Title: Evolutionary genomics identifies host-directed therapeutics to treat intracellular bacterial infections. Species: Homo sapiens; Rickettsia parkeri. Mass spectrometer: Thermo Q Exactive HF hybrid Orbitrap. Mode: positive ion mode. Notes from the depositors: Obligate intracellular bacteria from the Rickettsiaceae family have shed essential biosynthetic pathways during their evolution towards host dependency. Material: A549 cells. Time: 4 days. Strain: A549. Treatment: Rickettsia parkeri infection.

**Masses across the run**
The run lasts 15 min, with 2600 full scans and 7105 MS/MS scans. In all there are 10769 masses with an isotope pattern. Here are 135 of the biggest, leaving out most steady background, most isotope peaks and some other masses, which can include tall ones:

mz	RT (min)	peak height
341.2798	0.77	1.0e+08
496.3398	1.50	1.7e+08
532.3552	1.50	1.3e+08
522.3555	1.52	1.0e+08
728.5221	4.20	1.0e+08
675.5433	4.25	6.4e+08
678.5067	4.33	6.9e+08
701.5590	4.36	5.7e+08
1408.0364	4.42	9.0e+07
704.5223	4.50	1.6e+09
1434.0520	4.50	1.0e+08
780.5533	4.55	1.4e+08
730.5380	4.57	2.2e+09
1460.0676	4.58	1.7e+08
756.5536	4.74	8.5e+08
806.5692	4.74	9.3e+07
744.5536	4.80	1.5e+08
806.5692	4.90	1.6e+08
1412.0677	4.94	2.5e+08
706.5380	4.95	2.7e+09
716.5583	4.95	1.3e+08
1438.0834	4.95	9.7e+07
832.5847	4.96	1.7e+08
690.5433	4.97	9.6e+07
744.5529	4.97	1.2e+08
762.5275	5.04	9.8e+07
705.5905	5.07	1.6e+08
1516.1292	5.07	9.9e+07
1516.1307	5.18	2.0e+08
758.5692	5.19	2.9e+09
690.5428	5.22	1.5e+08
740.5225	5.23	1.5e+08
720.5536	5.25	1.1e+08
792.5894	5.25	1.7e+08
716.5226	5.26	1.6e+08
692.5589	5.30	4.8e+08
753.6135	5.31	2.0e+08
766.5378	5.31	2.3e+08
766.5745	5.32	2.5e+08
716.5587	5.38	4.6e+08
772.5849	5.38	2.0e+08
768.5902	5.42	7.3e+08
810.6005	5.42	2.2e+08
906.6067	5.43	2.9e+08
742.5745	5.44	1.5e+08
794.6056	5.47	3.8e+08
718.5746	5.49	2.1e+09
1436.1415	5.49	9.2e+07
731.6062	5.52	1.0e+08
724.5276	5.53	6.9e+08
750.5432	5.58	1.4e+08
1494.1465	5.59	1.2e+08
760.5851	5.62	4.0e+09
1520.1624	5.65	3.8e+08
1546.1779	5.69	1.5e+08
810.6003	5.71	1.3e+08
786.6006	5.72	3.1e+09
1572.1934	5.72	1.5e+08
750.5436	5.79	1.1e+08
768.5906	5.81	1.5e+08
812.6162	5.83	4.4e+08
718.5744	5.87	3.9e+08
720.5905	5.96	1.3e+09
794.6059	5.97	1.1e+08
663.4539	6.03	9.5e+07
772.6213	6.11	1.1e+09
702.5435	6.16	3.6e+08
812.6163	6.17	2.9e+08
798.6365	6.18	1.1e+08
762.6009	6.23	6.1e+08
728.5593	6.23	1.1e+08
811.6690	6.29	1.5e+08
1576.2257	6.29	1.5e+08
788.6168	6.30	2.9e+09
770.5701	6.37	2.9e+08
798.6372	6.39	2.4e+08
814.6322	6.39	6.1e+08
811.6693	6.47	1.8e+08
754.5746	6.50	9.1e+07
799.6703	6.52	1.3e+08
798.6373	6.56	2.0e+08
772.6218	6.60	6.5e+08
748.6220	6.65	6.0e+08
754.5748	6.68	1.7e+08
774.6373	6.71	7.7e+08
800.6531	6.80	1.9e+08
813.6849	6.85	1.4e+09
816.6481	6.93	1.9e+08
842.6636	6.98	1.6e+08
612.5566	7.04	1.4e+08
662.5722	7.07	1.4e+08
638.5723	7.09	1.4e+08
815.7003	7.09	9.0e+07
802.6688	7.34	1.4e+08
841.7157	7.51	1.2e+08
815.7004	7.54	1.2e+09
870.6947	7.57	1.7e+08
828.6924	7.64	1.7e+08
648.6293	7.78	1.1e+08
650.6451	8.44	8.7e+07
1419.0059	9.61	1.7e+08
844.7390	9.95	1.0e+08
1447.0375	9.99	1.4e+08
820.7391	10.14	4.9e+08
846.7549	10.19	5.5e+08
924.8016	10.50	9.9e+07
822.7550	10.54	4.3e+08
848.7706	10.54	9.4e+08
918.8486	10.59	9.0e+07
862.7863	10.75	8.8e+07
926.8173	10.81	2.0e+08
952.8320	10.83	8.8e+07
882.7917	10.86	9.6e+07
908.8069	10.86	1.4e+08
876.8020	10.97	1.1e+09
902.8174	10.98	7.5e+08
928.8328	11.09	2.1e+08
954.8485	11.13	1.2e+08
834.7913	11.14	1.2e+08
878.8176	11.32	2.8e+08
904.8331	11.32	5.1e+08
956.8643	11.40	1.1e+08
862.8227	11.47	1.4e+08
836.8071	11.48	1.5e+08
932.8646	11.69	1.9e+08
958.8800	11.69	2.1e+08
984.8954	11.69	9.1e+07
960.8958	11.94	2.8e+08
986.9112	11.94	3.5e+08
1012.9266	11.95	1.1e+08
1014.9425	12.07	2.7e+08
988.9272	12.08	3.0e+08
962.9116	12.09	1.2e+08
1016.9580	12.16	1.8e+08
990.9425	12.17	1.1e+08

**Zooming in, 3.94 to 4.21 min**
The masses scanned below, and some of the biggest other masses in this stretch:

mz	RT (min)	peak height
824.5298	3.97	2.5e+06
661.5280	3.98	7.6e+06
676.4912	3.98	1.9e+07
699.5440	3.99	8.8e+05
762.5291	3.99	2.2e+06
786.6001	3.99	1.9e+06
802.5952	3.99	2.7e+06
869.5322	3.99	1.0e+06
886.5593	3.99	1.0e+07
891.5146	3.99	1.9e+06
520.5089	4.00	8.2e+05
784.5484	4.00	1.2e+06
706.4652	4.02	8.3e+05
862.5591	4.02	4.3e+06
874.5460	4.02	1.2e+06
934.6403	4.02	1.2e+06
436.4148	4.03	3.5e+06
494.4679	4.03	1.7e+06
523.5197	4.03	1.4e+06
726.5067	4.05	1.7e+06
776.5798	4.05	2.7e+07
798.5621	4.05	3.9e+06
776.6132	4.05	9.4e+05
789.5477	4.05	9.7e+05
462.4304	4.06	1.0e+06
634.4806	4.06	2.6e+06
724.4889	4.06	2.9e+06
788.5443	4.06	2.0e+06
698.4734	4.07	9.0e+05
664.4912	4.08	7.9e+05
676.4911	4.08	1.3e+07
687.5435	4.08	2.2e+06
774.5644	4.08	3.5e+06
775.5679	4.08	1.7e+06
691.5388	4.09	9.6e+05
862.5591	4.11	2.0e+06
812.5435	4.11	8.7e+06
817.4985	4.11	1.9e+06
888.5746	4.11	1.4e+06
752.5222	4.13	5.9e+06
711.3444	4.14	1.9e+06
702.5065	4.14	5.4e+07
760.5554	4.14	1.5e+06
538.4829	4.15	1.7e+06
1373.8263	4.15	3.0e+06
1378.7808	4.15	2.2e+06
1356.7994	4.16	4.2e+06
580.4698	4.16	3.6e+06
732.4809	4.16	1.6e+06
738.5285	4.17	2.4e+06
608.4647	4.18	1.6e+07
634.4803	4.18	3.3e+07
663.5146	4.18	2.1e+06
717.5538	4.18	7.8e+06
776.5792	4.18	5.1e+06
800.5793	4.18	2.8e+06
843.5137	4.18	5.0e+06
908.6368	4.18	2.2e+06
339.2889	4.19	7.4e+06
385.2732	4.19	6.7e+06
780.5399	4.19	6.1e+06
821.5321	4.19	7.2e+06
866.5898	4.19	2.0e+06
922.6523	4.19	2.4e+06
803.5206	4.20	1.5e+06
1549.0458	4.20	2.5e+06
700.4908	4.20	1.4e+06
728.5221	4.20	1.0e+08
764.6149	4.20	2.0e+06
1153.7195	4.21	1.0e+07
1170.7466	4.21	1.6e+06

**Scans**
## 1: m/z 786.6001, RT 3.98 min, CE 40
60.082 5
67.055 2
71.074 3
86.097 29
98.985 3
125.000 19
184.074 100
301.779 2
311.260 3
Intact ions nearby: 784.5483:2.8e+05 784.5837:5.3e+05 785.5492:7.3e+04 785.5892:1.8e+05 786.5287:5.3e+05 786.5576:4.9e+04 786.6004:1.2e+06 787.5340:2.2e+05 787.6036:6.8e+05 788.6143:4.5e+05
phosphatidylcholine; PC 36:2; C44H84NO8P; [M+H]+.
Peaks: 60.082: C3H10N+; 86.097: C5H12N+; 125.000: C2H6O4P+; 184.074: C5H15NO4P+

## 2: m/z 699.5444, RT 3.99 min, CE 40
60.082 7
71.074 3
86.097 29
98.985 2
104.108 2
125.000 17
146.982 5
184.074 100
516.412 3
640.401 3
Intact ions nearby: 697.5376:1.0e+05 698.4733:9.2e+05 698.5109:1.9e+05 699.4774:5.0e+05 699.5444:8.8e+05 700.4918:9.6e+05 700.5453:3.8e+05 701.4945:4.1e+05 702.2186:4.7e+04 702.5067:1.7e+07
C39H76N2O6P+; most likely C39H75N2O6P as [M+H]+. No structure assigned. Confidence 0.83.
Peaks: 60.082: C3H10N+; 86.097: C5H12N+; 125.000: C2H6O4P+; 184.074: C5H15NO4P+

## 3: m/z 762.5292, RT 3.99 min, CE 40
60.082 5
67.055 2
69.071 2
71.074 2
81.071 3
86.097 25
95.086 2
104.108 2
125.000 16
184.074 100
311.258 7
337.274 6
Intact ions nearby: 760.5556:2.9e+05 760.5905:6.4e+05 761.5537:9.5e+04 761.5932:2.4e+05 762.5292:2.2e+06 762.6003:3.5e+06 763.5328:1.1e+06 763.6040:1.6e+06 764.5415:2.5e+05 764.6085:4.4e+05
Likely the lipid PS 34:1 (C40H76NO10P, [M+H]+). Confidence 0.81. The spectrum may be mixed.
Peaks: 60.082: C3H10N+; 86.097: C5H12N+; 125.000: C2H6O4P+; 184.074: C5H15NO4P+

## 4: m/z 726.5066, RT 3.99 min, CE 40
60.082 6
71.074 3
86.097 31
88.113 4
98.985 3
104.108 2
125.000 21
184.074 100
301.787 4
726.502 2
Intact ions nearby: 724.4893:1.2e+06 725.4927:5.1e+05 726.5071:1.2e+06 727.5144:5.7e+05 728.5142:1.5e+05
phosphatidylcholine; PC 32:4; C40H72NO8P; [M+H]+.
Peaks: 60.082: C3H10N+; 86.097: C5H12N+; 125.000: C2H6O4P+; 184.074: C5H15NO4P+

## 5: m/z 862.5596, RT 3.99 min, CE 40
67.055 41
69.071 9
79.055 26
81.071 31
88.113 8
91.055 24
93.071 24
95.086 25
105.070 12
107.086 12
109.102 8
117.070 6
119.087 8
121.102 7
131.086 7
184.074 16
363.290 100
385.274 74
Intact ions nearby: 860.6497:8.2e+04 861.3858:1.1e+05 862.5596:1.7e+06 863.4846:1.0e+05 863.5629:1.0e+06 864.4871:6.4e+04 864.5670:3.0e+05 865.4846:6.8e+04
Ion formula C48H81NO10P+; adduct and structure open. Confidence 0.99. Likely class: Glycerophospholipids.
Peaks: 67.055: C5H7+; 69.071: C5H9+; 79.055: C6H7+; 81.071: C6H9+; 88.113: C5H14N+; 91.055: C7H7+; 93.071: C7H9+; 95.086: C7H11+; 105.070: C8H9+; 107.086: C8H11+; 109.102: C8H13+; 117.070: C9H9+; 119.087: C9H11+; 121.102: C9H13+; 131.086: C10H11+; 184.074: C5H15NO4P+; 385.274: C18H42O6P+

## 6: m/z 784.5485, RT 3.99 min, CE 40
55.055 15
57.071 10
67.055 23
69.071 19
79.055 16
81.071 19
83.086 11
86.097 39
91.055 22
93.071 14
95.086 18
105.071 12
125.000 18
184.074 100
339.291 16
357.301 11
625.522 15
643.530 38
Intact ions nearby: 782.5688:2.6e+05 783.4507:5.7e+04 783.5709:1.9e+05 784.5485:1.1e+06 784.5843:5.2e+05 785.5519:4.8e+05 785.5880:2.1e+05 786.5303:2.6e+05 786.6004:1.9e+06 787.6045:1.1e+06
Tentative composition C43H79NO9P+. Confidence 0.78.
Peaks: 55.055: C4H7+; 57.071: C4H9+; 67.055: C5H7+; 69.071: C5H9+; 79.055: C6H7+; 81.071: C6H9+; 83.086: C6H11+; 86.097: C5H12N+; 91.055: C7H7+; 93.071: C7H9+; 95.086: C7H11+; 105.071: C8H9+; 125.000: C2H6O4P+; 184.074: C5H15NO4P+; 339.291: C21H39O3+; 357.301: C21H41O4+

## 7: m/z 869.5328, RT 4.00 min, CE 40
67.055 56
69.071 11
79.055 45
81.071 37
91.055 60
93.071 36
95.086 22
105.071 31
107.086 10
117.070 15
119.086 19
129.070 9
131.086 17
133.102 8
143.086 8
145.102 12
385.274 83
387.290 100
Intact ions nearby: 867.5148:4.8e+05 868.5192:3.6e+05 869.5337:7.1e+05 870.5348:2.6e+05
Tentative composition C50H78O10P+. Confidence 0.68.
Peaks: 67.055: C5H7+; 69.071: C5H9+; 79.055: C6H7+; 81.071: C6H9+; 91.055: C7H7+; 93.071: C7H9+; 95.086: C7H11+; 105.071: C8H9+; 107.086: C8H11+; 117.070: C9H9+; 119.086: C9H11+; 129.070: C10H9+; 131.086: C10H11+; 133.102: C10H13+; 143.086: C11H11+; 145.102: C11H13+; 385.274: C18H42O6P+

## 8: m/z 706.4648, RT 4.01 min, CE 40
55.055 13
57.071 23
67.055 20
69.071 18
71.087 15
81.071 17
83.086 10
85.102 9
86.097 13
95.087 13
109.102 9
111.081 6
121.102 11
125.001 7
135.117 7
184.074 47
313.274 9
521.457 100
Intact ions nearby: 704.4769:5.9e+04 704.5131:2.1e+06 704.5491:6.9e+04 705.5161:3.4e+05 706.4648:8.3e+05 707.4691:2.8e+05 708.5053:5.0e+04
[M+H]+ of PS 30:1, C36H68NO10P (rule-based lipid annotation). Only the total of carbons and double bonds is known.
Peaks: 55.055: C4H7+; 57.071: C4H9+; 67.055: C5H7+; 69.071: C5H9+; 71.087: C5H11+; 81.071: C6H9+; 83.086: C6H11+; 85.102: C6H13+; 95.087: C7H11+; 109.102: C8H13+; 111.081: C7H11O+; 121.102: C9H13+; 135.117: C10H15+

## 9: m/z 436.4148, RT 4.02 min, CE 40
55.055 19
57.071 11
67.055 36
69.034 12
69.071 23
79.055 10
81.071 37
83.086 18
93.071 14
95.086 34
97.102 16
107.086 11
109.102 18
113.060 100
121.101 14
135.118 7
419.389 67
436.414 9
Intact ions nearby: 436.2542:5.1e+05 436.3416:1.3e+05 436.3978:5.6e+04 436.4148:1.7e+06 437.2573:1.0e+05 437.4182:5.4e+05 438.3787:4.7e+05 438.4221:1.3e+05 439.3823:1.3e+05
Tentative composition C28H54NO2+. Confidence 0.79.
Peaks: 55.055: C4H7+; 57.071: C4H9+; 67.055: C5H7+; 69.034: C4H5O+; 69.071: C5H9+; 79.055: C6H7+; 81.071: C6H9+; 83.086: C6H11+; 93.071: C7H9+; 95.086: C7H11+; 97.102: C7H13+; 107.086: C8H11+; 109.102: C8H13+; 113.060: C6H9O2+; 121.101: C9H13+; 135.118: C10H15+; 436.414: C28H54NO2+ (precursor)

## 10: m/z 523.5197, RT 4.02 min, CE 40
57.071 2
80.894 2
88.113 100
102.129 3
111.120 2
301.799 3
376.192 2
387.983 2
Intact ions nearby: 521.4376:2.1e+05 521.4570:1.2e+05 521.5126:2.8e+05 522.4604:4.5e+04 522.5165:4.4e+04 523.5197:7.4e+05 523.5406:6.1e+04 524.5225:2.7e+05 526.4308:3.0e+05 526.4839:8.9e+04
Tentative composition C33H67N2O2+. This scan alone may not settle the call. Confidence 0.75.
Peaks: 88.113: C5H14N+

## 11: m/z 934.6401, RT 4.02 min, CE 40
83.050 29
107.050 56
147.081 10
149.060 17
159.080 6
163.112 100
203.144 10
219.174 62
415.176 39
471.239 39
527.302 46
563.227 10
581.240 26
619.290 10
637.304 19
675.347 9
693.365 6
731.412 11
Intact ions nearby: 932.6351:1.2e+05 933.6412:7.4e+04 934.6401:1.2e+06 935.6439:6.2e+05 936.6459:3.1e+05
Likely CC(C)(C)c1cc(CCC(=O)OCC(CO)(COC(=O)CCc2cc(C(C)(C)C)c(O)c(C(C)(C)C)c2)COC(=O)CCc2cc(C(C)(C)C)c(O)c(C(C)(C)C)c2)cc(C(C)(C)C)c1O (C56H84O10, [M+NH4]+). Confidence 0.75.
Peaks: 83.050: C5H7O+; 107.050: C7H7O+ hydroxybenzyl; 147.081: C10H11O+; 149.060: C9H9O2+; 159.080: C11H11O+; 163.112: C11H15O+; 203.144: C14H19O+; 415.176: C23H27O7+; 581.240: C32H37O10+; 637.304: C36H45O10+
Possible structures for C56H84O10 [M+NH4]+ (probability): CC(C)(C)c1cc(CCC(=O)OCC(CO)(COC(=O)CCc2cc(C(C)(C)C)c(O)c(C(C)(C)C)c2)COC(=O)CCc2cc(C(C)(C)C)c(O)c(C(C)(C)C)c2)cc(C(C)(C)C)c1O (75%); none of these (25%)

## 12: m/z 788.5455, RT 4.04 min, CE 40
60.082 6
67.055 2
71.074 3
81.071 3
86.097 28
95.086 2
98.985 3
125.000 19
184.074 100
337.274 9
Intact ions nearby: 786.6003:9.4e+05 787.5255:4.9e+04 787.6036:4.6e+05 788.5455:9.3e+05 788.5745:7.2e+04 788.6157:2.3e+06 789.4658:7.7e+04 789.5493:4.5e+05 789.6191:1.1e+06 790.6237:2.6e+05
Likely the lipid PS 36:2 (C42H78NO10P, [M+H]+). Confidence 0.83. The spectrum may be mixed.
Peaks: 60.082: C3H10N+; 86.097: C5H12N+; 125.000: C2H6O4P+; 184.074: C5H15NO4P+

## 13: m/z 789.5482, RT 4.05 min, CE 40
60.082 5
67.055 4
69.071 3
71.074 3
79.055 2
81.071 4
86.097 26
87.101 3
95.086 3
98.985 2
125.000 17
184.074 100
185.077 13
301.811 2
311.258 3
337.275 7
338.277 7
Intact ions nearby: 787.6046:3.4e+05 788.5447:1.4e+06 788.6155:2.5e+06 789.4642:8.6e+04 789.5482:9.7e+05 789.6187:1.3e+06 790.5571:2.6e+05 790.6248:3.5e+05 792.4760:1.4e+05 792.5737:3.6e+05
Likely the lipid PS 36:2 (C42H78NO10P, [M+H]+). What was isolated is the M+1 isotope of that ion. Confidence 0.80. The spectrum may be mixed.

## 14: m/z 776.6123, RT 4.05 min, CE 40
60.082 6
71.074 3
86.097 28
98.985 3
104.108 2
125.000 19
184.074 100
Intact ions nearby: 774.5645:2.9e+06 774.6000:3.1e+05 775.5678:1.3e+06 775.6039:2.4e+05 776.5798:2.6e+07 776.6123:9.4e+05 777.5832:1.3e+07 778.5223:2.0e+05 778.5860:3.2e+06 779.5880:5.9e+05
Low-mass fragments fit 86.097 C5H12N+, 60.082 C3H10N+. No confident formula. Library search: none. The spectrum may be mixed.

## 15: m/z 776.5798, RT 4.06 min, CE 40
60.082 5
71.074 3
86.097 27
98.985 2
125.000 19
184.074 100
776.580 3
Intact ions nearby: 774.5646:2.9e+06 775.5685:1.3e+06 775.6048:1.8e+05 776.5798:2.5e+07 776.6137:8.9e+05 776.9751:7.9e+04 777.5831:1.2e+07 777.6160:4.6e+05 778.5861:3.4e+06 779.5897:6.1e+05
C42H83NO9P+; most likely C42H82NO9P as [M+H]+. No structure assigned. Confidence 0.85. Likely class: Glycerophospholipids.
Peaks: 60.082: C3H10N+; 86.097: C5H12N+; 125.000: C2H6O4P+; 184.074: C5H15NO4P+; 776.580: C42H83NO9P+ (precursor)

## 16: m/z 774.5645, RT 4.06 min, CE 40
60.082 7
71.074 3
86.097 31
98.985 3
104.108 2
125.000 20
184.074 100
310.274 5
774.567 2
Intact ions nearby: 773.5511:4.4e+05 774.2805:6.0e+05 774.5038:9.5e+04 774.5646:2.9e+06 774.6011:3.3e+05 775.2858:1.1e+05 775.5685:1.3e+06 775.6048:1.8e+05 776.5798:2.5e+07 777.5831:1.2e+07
Ion formula C42H81NO9P+; adduct and structure open. Confidence 0.95. Likely class: Glycerophospholipids.
Peaks: 60.082: C3H10N+; 86.097: C5H12N+; 125.000: C2H6O4P+; 184.074: C5H15NO4P+; 774.567: C42H81NO9P+ (precursor)

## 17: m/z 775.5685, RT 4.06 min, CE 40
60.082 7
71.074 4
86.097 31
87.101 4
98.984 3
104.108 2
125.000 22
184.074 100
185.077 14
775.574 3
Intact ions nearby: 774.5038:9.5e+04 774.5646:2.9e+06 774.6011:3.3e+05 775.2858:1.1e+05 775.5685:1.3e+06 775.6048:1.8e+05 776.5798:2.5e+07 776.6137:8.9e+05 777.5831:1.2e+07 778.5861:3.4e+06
Ion formula C42H81NO9P+; adduct and structure open. What was isolated is the M+1 isotope of that ion. Confidence 0.93.

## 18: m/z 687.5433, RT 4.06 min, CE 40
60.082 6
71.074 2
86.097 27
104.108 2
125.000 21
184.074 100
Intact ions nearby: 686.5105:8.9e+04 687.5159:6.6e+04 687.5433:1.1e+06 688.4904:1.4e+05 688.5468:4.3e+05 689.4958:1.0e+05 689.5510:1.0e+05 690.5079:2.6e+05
Level 3: SM 33:2;O2 | C38H75N2O6P | [M+H]+.
Peaks: 60.082: C3H10N+; 86.097: C5H12N+; 125.000: C2H6O4P+; 184.074: C5H15NO4P+

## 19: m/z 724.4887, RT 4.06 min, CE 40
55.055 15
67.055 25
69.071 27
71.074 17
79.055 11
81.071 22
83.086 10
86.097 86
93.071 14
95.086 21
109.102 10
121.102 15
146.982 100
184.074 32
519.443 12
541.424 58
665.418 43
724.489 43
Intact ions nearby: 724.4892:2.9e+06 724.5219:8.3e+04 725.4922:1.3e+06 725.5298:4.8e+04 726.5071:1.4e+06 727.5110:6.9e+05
[M+Na]+ of PC 30:2, C38H72NO8P. Confidence 0.97.
Peaks: 55.055: C4H7+; 67.055: C5H7+; 69.071: C5H9+; 79.055: C6H7+; 81.071: C6H9+; 83.086: C6H11+; 86.097: C5H12N+; 93.071: C7H9+; 95.086: C7H11+; 109.102: C8H13+; 121.102: C9H13+; 146.982: C2H5NaO4P+; 665.418: C35H63NaO8P+ loss of C3H9N; 724.489: C38H72NNaO8P+ (precursor)

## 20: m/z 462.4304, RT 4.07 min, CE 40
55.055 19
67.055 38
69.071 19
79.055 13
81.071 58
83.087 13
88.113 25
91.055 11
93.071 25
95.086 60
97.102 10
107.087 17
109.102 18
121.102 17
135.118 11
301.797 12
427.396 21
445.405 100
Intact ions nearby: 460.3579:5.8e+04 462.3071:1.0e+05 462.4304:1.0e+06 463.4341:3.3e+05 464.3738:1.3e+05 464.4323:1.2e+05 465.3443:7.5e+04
Ion formula C30H56NO2+; adduct and structure open. Confidence 0.99.
Peaks: 55.055: C4H7+; 67.055: C5H7+; 69.071: C5H9+; 79.055: C6H7+; 81.071: C6H9+; 83.087: C6H11+; 91.055: C7H7+; 93.071: C7H9+; 95.086: C7H11+; 97.102: C7H13+; 107.087: C8H11+; 109.102: C8H13+; 121.102: C9H13+; 135.118: C10H15+; 427.396: C30H51O+ loss of H2O + NH3

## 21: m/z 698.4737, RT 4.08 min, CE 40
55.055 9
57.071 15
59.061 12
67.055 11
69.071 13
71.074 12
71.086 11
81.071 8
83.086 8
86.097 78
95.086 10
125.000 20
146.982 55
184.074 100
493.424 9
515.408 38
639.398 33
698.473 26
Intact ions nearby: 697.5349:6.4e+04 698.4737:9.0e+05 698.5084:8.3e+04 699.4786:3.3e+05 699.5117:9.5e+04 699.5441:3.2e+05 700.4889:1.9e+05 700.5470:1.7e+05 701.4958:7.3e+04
Ion formula C36H70NNaO8P+; adduct and structure open. Confidence 0.95. Likely class: Glycerophospholipids.
Peaks: 55.055: C4H7+; 57.071: C4H9+; 67.055: C5H7+; 69.071: C5H9+; 71.086: C5H11+; 81.071: C6H9+; 83.086: C6H11+; 86.097: C5H12N+; 95.086: C7H11+; 146.982: C2H5NaO4P+; 698.473: C36H70NNaO8P+ (precursor)

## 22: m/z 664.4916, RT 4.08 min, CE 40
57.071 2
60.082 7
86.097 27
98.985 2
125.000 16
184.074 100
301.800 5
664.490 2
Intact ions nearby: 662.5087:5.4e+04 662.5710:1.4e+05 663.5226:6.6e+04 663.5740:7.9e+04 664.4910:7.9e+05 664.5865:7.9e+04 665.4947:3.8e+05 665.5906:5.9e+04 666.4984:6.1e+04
Level 3: PC 27:0 | C35H70NO8P | [M+H]+. Only the total of carbons and double bonds is known.
Peaks: 60.082: C3H10N+; 86.097: C5H12N+; 125.000: C2H6O4P+; 184.074: C5H15NO4P+; 664.490: C35H71NO8P+ (precursor)

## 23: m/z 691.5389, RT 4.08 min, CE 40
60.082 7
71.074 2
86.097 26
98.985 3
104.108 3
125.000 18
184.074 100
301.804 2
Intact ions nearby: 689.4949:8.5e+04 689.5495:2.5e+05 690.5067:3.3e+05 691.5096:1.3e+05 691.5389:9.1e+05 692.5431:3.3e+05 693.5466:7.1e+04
C37H76N2O7P+; most likely C37H75N2O7P as [M+H]+. No structure assigned. Confidence 0.78.
Peaks: 60.082: C3H10N+; 86.097: C5H12N+; 125.000: C2H6O4P+; 184.074: C5H15NO4P+

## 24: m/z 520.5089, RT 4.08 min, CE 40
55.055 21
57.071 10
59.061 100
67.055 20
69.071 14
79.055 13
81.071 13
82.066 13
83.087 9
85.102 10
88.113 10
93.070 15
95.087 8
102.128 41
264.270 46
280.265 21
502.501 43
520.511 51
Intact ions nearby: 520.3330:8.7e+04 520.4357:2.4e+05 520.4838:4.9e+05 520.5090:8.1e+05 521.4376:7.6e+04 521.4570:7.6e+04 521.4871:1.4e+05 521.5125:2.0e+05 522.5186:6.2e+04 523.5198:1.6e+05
Ion formula C34H66NO2+; adduct and structure open. Confidence 1.00. The spectrum may be mixed.
Peaks: 55.055: C4H7+; 57.071: C4H9+; 67.055: C5H7+; 69.071: C5H9+; 79.055: C6H7+; 81.071: C6H9+; 82.066: C5H8N+; 83.087: C6H11+; 85.102: C6H13+; 88.113: C5H14N+; 93.070: C7H9+; 95.087: C7H11+; 102.128: C6H16N+; 264.270: C18H34N+; 280.265: C18H34NO+; 502.501: C34H64NO+ loss of H2O; 520.511: C34H66NO2+ (precursor)

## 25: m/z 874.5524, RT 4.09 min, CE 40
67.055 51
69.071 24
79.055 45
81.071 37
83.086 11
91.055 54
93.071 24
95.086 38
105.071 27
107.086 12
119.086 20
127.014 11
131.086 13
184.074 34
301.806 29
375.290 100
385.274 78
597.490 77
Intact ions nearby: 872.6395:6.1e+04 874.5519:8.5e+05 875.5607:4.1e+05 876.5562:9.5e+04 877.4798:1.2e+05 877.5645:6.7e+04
Low-mass fragments fit 131.086 C10H11+, 119.086 C9H11+, 107.086 C8H11+, 105.071 C8H9+, 95.086 C7H11+, 93.071 C7H9+, 91.055 C7H7+, 83.086 C6H11+, 81.071 C6H9+, 79.055 C6H7+, 67.055 C5H7+. No confident formula. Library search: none.

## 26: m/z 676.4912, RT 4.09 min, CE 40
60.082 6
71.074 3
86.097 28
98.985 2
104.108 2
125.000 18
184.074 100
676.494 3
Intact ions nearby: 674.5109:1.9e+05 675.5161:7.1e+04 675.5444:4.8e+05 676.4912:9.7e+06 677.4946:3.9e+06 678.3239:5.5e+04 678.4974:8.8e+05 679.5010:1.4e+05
[M+H]+ of PC 28:1, C36H70NO8P (rule-based lipid annotation).
Peaks: 60.082: C3H10N+; 86.097: C5H12N+; 125.000: C2H6O4P+; 184.074: C5H15NO4P+; 676.494: C36H71NO8P+ (precursor)

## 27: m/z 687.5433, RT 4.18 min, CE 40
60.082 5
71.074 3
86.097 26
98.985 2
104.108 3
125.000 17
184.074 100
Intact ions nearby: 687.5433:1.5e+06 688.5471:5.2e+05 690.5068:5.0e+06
SM 33:2;O2, C38H75N2O6P, [M+H]+; sphingomyelin by its class-specific fragments. Only the total of carbons and double bonds is known.
Peaks: 60.082: C3H10N+; 86.097: C5H12N+; 125.000: C2H6O4P+; 184.074: C5H15NO4P+

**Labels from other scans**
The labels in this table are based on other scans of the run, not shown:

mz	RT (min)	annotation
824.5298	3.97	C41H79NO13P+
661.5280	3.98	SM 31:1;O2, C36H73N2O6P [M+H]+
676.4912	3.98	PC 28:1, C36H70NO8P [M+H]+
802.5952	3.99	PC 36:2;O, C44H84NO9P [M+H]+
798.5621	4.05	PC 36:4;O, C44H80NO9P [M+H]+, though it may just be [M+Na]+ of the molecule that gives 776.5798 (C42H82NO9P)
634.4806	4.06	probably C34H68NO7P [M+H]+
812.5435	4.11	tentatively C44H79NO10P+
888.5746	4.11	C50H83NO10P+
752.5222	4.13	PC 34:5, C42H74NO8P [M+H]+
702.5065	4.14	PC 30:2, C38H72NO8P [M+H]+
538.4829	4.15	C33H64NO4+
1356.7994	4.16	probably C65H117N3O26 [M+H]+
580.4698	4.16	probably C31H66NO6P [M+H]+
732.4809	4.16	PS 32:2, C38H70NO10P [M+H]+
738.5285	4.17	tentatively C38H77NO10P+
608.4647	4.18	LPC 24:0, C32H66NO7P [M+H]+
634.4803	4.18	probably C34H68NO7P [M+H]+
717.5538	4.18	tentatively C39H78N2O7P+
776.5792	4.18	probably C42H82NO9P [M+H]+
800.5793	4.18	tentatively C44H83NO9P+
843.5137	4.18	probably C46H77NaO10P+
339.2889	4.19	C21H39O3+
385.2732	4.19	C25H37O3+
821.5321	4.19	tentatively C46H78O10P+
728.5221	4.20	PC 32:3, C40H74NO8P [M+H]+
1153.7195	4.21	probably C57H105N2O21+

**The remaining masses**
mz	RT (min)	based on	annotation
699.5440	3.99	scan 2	probably C39H75N2O6P [M+H]+
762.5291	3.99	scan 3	likely PS 34:1, C40H76NO10P [M+H]+ (the spectrum may be mixed)
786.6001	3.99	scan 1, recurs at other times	PC 36:2, C44H84NO8P [M+H]+ (perhaps background, or a peak's tail)
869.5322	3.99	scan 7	tentatively C50H78O10P+, which with 891.5146 and 886.5593 fits [M+H]+ of C50H77O10P
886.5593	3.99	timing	probably [M+NH4]+ of the molecule that gives 869.5322 (tentatively C50H77O10P)
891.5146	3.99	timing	probably [M+Na]+ of the molecule that gives 869.5322 (tentatively C50H77O10P)
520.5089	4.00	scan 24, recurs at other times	C34H66NO2+ (the spectrum may be mixed) (perhaps background, or a peak's tail)
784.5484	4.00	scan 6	tentatively C43H79NO9P+
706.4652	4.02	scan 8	PS 30:1, C36H68NO10P [M+H]+
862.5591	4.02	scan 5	C48H81NO10P+
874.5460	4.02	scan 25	unlabelled
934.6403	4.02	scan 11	likely CC(C)(C)c1cc(CCC(=O)OCC(CO)(COC(=O)CCc2cc(C(C)(C)C)c(O)c(C(C)(C)C)c2)COC(=O)CCc2cc(C(C)(C)C)c(O)c(C(C)(C)C)c2)cc(C(C)(C)C)c1O, C56H84O10 [M+NH4]+, usually a lab contaminant
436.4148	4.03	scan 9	tentatively C28H54NO2+
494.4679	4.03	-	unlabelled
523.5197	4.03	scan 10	tentatively C33H67N2O2+
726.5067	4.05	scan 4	PC 32:4, C40H72NO8P [M+H]+
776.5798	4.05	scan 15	probably C42H82NO9P [M+H]+
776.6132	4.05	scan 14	unlabelled
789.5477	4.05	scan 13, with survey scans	probably an isotope peak of 788.5443
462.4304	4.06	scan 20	C30H56NO2+
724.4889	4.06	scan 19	PC 30:2, C38H72NO8P [M+Na]+
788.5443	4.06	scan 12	likely PS 36:2, C42H78NO10P [M+H]+ (the spectrum may be mixed)
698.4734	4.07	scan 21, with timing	probably [M+Na]+ of the molecule that gives 676.4911 (PC 28:1)
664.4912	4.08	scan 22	PC 27:0, C35H70NO8P [M+H]+
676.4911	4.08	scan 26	PC 28:1, C36H70NO8P [M+H]+
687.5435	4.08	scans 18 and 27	SM 33:2;O2, C38H75N2O6P [M+H]+
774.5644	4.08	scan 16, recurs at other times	C42H81NO9P+ (perhaps background, or a peak's tail)
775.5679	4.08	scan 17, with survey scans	probably an isotope peak of 774.5644
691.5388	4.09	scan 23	probably C37H75N2O7P [M+H]+
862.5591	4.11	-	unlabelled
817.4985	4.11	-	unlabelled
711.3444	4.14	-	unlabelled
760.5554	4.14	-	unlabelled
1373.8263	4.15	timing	probably [M+NH4]+ of the molecule that gives 1356.7994 (C65H117N3O26)
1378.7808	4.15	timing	probably [M+Na]+ of the molecule that gives 1356.7994 (C65H117N3O26)
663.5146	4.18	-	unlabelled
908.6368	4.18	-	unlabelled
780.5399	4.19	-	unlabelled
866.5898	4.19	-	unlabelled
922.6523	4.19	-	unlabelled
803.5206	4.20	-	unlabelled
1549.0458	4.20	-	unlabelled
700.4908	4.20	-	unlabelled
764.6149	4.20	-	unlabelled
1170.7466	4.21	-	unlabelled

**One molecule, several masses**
- At 3.99 min, 3 masses probably come from one molecule, C50H77O10P: 869.5322 [M+H]+, 891.5146 [M+Na]+ and 886.5593 [M+NH4]+.
- At 4.08 min, 2 masses probably come from one molecule, PC 28:1 (C36H70NO8P): 676.4911 [M+H]+ and 698.4734 [M+Na]+.
- At 4.16 min, 3 masses probably come from one molecule, C65H117N3O26: 1356.7994 [M+H]+, 1378.7808 [M+Na]+ and 1373.8263 [M+NH4]+.